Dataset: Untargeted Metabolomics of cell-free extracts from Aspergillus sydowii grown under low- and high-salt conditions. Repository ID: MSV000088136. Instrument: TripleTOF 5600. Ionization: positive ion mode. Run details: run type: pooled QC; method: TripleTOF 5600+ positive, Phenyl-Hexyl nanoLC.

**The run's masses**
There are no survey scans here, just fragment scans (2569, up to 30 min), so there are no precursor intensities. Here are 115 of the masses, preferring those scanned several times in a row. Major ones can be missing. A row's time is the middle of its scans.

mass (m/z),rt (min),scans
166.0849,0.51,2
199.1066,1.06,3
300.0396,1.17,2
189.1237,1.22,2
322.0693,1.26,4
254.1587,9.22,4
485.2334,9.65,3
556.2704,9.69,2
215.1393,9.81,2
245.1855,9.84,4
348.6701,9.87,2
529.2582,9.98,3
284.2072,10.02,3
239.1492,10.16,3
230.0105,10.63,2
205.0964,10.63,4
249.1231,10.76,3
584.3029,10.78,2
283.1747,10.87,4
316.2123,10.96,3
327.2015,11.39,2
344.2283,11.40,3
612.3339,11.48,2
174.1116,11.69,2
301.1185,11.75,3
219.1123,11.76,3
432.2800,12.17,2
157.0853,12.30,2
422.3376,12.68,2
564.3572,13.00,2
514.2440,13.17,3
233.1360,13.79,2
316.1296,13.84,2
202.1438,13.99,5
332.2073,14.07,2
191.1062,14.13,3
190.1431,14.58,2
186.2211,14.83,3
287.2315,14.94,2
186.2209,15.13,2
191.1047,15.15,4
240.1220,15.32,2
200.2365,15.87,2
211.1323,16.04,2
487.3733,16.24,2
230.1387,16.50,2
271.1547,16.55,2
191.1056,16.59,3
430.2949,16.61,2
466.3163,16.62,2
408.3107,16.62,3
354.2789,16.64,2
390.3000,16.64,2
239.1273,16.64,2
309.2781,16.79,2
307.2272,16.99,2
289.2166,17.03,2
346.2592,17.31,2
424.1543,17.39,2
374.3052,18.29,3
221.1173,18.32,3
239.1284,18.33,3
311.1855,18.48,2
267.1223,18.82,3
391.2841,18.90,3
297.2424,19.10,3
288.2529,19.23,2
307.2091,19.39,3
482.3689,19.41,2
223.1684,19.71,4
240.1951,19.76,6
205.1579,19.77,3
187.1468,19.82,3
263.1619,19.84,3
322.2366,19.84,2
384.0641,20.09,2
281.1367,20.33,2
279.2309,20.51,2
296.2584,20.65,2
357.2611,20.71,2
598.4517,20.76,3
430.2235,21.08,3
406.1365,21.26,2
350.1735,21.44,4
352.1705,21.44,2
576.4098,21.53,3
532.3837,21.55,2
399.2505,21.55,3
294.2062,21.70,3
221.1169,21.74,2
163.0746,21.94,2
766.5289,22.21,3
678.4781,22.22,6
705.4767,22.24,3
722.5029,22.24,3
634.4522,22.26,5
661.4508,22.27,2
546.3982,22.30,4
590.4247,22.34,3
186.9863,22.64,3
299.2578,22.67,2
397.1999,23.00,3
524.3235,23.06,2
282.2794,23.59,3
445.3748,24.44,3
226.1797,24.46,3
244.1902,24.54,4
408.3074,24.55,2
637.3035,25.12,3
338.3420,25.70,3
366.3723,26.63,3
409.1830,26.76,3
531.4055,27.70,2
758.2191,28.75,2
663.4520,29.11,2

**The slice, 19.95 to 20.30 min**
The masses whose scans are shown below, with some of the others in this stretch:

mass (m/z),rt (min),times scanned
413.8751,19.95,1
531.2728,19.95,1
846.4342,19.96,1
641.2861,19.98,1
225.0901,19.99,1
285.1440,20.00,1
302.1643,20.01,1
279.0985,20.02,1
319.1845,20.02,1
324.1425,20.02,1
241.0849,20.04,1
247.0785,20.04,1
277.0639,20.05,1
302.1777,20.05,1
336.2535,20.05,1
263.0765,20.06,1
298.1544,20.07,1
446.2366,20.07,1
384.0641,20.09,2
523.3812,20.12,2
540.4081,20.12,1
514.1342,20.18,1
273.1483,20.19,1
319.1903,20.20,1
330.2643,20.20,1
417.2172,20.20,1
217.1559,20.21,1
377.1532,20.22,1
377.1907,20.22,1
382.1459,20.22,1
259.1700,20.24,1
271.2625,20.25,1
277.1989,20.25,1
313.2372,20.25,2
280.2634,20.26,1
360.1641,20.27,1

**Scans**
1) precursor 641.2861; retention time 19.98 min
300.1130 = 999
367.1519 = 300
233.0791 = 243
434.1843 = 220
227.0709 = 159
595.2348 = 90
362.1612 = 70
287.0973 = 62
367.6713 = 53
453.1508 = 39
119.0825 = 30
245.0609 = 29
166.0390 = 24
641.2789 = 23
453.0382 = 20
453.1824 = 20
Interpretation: Tentative composition C35H43ClN4NaO4+.
Peaks:
287.0973 = C16H16ClN2O+
595.2348 = C34H37ClN2NaO4+

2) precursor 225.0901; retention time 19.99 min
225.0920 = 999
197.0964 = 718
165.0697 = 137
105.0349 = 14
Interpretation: The ion is C15H13O2+.
Structure candidates for C15H14O3 [M+H-H2O]+, most likely first:
methyl 2-hydroxy-2,2-diphenylacetate, COC(=O)C(O)(c1ccccc1)c1ccccc1, p=0.49
other, p=0.51
Peaks:
165.0697 = C13H9+
197.0964 = C14H13O+
225.0920 = precursor

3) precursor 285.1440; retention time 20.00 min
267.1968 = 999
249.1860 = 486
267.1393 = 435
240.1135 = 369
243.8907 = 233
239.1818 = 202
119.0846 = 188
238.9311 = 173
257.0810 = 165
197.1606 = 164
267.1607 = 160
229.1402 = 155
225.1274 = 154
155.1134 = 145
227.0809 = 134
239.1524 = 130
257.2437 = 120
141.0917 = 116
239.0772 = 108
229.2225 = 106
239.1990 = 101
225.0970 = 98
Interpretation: The ion is C16H22NaO3+. This ion alone may not settle the call.

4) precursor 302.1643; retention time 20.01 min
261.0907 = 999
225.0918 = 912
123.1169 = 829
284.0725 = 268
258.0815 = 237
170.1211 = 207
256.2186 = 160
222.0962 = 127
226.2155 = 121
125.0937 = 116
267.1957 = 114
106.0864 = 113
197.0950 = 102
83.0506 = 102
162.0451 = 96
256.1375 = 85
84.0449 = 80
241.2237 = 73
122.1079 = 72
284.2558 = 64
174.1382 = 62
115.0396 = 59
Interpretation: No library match. No confident formula. Mass differences fit C5H8O4 to 170.1211. By mass alone: 106.0864 C4H12NO2+, 84.0449 C4H6NO+, 83.0506 C5H7O+.

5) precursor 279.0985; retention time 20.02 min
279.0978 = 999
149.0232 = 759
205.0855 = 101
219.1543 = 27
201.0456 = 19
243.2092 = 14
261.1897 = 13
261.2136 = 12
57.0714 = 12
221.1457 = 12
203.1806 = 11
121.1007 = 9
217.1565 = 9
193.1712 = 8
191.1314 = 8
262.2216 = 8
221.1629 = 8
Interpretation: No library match. Candidate ion formulas, none certain: C13H15N2O5+ 0.20; C18H15O3+ 0.17.

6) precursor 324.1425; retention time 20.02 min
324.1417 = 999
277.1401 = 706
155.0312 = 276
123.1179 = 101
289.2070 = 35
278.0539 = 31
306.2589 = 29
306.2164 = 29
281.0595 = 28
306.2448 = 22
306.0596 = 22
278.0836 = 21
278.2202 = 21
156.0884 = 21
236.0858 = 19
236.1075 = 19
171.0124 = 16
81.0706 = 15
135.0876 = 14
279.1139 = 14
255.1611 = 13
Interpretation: The ion is C14H23NNaO6+. This scan alone may not settle the call.

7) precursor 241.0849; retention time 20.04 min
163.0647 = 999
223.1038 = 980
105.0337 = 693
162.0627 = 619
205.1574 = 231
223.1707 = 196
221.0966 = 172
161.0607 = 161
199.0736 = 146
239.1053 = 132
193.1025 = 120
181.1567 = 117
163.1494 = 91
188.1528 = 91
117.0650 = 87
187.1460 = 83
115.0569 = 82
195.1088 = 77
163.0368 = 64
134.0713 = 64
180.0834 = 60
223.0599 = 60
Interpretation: The ion is C15H13O3+. This scan alone may not settle the call.

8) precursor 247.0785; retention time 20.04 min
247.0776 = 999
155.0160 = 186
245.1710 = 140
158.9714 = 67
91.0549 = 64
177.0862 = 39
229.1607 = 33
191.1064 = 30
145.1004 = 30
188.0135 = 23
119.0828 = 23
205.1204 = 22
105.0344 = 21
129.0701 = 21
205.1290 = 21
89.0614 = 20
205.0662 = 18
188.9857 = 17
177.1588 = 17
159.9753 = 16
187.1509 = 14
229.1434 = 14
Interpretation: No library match. No confident formula. By mass alone: 91.0549 C7H7+, 89.0614 C4H9O2+. Often a marker: 91.0549 (benzyl or tropylium); isomers are possible.

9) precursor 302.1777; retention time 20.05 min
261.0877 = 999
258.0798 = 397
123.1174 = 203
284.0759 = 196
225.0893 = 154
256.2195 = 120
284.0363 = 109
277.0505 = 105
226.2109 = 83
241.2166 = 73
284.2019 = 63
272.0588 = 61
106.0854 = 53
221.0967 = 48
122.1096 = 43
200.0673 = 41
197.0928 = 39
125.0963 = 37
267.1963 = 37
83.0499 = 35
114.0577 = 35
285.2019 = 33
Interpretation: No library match. No confident formula. By mass alone: 123.1174 C9H15+, 106.0854 C4H12NO2+.

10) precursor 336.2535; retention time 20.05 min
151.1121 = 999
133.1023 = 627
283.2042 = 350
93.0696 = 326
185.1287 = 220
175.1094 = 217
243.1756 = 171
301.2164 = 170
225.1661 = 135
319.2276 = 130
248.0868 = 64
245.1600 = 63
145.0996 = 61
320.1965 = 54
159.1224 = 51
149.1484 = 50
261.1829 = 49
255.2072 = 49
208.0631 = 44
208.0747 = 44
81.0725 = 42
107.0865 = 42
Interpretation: Likely formula C20H30O3 ([M+NH4]+, ion C20H34NO3+).
Peaks:
93.0696 = C7H9+
107.0865 = C8H11+
133.1023 = C10H13+
151.1121 = C10H15O+
225.1661 = C17H21+
243.1756 = C17H23O+
261.1829 = C17H25O2+
283.2042 = C20H27O+
301.2164 = C20H29O2+
319.2276 = C20H31O3+

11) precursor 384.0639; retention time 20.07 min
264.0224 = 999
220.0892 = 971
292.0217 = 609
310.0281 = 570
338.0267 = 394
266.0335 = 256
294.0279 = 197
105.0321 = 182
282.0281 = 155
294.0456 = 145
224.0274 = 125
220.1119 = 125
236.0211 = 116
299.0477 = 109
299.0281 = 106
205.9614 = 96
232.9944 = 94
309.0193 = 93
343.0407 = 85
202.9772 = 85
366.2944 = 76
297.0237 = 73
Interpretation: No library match. Candidate ion formulas, none certain: C18H14N3O5S+ 0.30; C15H15FN3O6S+ 0.13.

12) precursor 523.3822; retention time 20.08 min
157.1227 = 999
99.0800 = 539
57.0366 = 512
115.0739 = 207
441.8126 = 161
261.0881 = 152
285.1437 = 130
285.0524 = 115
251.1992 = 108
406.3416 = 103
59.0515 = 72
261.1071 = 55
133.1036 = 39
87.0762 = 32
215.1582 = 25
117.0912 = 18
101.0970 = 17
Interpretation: Tentative composition C27H55O9+. This ion alone may not settle the call.
Peaks:
99.0800 = C6H11O+
157.1227 = C9H17O2+
251.1992 = C16H27O2+

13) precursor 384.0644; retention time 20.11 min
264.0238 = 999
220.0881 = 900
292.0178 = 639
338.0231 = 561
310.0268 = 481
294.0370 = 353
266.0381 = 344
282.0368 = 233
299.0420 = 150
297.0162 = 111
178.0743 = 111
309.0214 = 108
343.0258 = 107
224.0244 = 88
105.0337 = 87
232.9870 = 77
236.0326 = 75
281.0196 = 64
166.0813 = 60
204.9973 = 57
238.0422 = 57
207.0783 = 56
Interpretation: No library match. Candidate ion formulas, none certain: C15H15FN3O6S+ 0.19. Mass differences fit C2H6O to 338.0231.

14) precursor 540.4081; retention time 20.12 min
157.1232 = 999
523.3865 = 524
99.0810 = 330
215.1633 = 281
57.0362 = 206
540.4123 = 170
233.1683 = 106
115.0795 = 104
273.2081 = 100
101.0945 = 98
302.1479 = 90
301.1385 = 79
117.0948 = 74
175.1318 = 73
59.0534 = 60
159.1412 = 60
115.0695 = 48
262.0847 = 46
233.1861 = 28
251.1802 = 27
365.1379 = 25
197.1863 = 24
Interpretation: Likely formula C27H54O9 ([M+NH4]+, ion C27H58NO9+). Class: Organooxygen compounds.
Structure candidates for C27H54O9 [M+NH4]+, most likely first:
C=CCOCC(C)OCC(C)OCC(C)OCC(C)OCC(C)OCC(C)OCC(C)OCC(C)O (in silico), p=0.14
C=CCOC(C)COC(C)COC(C)COC(C)COC(C)COC(C)COC(C)COC(C)CO (in silico), p=0.09
other, p=0.77
Peaks:
99.0810 = C6H11O+
157.1232 = C9H17O2+
175.1318 = C9H19O3+
215.1633 = C12H23O3+
273.2081 = C15H29O4+
302.1479 = C10H24NO9+
523.3865 = C27H55O9+
540.4123 = precursor

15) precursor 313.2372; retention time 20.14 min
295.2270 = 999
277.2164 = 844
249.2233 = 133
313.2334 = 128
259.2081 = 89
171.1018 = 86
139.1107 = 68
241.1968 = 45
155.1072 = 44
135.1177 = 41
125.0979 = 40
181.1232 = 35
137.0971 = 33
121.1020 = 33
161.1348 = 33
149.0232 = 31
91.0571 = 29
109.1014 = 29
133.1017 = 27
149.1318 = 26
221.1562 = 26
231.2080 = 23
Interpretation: Tentative composition C18H33O4+. This scan alone may not settle the call.
Peaks:
135.1177 = C10H15+
139.1107 = C9H15O+
155.1072 = C9H15O2+
171.1018 = C9H15O3+
241.1968 = C18H25+
249.2233 = C17H29O+
259.2081 = C18H27O+
277.2164 = C18H29O2+
295.2270 = C18H31O3+

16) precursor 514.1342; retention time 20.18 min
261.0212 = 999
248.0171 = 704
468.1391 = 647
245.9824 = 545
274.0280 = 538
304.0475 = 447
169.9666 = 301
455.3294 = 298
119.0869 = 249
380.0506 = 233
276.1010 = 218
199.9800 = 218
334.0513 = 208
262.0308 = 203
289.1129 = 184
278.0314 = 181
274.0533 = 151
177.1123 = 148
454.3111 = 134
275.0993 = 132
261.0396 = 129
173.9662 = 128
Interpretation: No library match. Candidate ion formulas, none certain: C25H24NO11+ 0.24.

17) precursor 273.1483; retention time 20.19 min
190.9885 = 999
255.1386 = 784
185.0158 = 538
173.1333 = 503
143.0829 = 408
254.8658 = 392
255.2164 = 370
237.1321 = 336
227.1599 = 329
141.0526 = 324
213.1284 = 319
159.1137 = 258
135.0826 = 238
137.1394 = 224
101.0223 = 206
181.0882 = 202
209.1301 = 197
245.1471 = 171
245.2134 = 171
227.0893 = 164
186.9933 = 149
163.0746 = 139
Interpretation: Tentative composition C17H21O3+.

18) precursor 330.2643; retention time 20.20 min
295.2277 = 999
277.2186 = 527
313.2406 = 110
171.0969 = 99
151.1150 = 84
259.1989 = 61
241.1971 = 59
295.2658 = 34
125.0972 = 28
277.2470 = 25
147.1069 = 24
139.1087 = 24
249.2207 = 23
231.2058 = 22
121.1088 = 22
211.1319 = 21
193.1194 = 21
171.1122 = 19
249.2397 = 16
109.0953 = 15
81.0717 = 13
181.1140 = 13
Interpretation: Likely formula C18H32O4 ([M+NH4]+, ion C18H36NO4+).
Peaks:
241.1971 = C18H25+
277.2186 = C18H29O2+
295.2277 = C18H31O3+
313.2406 = C18H33O4+

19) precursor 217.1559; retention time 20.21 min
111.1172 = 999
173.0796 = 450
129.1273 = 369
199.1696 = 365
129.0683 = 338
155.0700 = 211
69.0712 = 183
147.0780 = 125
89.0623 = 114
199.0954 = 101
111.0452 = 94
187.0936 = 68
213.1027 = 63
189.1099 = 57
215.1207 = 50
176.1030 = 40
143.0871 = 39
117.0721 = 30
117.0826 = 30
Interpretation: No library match. No confident formula. By mass alone: 111.1172 C8H15+, 69.0712 C5H9+.

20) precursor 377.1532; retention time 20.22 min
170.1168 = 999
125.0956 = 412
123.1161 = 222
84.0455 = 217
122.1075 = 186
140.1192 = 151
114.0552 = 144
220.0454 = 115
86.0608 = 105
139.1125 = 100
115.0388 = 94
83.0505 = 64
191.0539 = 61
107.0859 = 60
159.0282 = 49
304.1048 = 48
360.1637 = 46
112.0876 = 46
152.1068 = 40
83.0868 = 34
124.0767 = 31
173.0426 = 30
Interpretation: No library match. Candidate ion formulas, none certain: C19H25N2O4S+ 0.45; C15H25N2O9+ 0.15. By mass alone: 86.0608 C4H8NO+, 84.0455 C4H6NO+. Often a marker: 84.0455 (glutamate or glutamine fragment); isomers are possible.

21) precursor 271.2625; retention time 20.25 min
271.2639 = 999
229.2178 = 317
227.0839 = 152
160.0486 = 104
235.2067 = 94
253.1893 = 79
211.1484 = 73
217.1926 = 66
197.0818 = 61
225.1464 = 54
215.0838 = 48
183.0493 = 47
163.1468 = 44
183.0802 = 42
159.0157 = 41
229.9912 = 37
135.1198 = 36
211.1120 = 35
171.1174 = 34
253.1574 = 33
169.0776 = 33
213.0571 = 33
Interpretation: Tentative composition C17H35O2+.

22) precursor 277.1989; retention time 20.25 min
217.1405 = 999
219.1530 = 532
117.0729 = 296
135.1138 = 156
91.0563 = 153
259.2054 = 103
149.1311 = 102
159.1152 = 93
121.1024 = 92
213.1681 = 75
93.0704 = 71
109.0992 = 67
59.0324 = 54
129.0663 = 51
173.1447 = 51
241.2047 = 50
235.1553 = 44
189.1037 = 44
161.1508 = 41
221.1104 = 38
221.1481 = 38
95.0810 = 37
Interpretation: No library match. No confident formula. By mass alone: 121.1024 C9H13+, 93.0704 C7H9+.

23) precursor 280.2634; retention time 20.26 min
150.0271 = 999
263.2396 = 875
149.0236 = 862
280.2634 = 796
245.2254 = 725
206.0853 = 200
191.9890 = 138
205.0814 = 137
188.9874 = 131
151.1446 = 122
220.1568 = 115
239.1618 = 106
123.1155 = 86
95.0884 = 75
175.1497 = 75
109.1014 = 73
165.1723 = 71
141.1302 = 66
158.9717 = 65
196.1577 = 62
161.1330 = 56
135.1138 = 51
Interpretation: Tentative composition C18H34NO+.

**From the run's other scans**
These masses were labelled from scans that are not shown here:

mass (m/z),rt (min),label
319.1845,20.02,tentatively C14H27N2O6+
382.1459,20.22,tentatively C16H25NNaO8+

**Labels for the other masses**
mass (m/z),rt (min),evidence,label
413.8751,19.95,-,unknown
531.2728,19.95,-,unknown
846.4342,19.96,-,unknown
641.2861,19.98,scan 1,tentatively C35H43ClN4NaO4+
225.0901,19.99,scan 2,C15H13O2+
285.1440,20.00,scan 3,probably C16H22NaO3+
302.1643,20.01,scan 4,unknown
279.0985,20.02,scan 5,unknown
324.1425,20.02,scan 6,probably C14H23NNaO6+
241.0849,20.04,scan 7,probably C15H13O3+
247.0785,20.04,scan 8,unknown
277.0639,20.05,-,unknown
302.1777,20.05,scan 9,unknown
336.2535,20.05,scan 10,probably C20H30O3 [M+NH4]+
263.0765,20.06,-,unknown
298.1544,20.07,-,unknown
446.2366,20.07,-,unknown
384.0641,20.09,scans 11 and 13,unknown
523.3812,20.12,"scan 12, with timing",probably [M+H]+ of the molecule that gives 540.4081 (C27H54O9)
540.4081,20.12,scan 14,probably C27H54O9 [M+NH4]+
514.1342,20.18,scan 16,unknown
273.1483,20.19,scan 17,tentatively C17H21O3+
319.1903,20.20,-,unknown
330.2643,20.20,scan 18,probably C18H32O4 [M+NH4]+
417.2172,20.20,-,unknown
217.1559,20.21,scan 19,unknown
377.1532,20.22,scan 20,unknown
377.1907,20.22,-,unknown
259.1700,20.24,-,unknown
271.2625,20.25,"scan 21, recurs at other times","tentatively C17H35O2+ (perhaps background, or a peak's tail)"
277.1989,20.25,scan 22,unknown
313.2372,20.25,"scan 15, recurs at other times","tentatively C18H33O4+ (perhaps background, or a peak's tail)"
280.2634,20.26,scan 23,tentatively C18H34NO+
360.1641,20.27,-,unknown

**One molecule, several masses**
- At 20.12 min, 2 masses probably come from one molecule, C27H54O9: 540.4081 [M+NH4]+ and 523.3812 [M+H]+.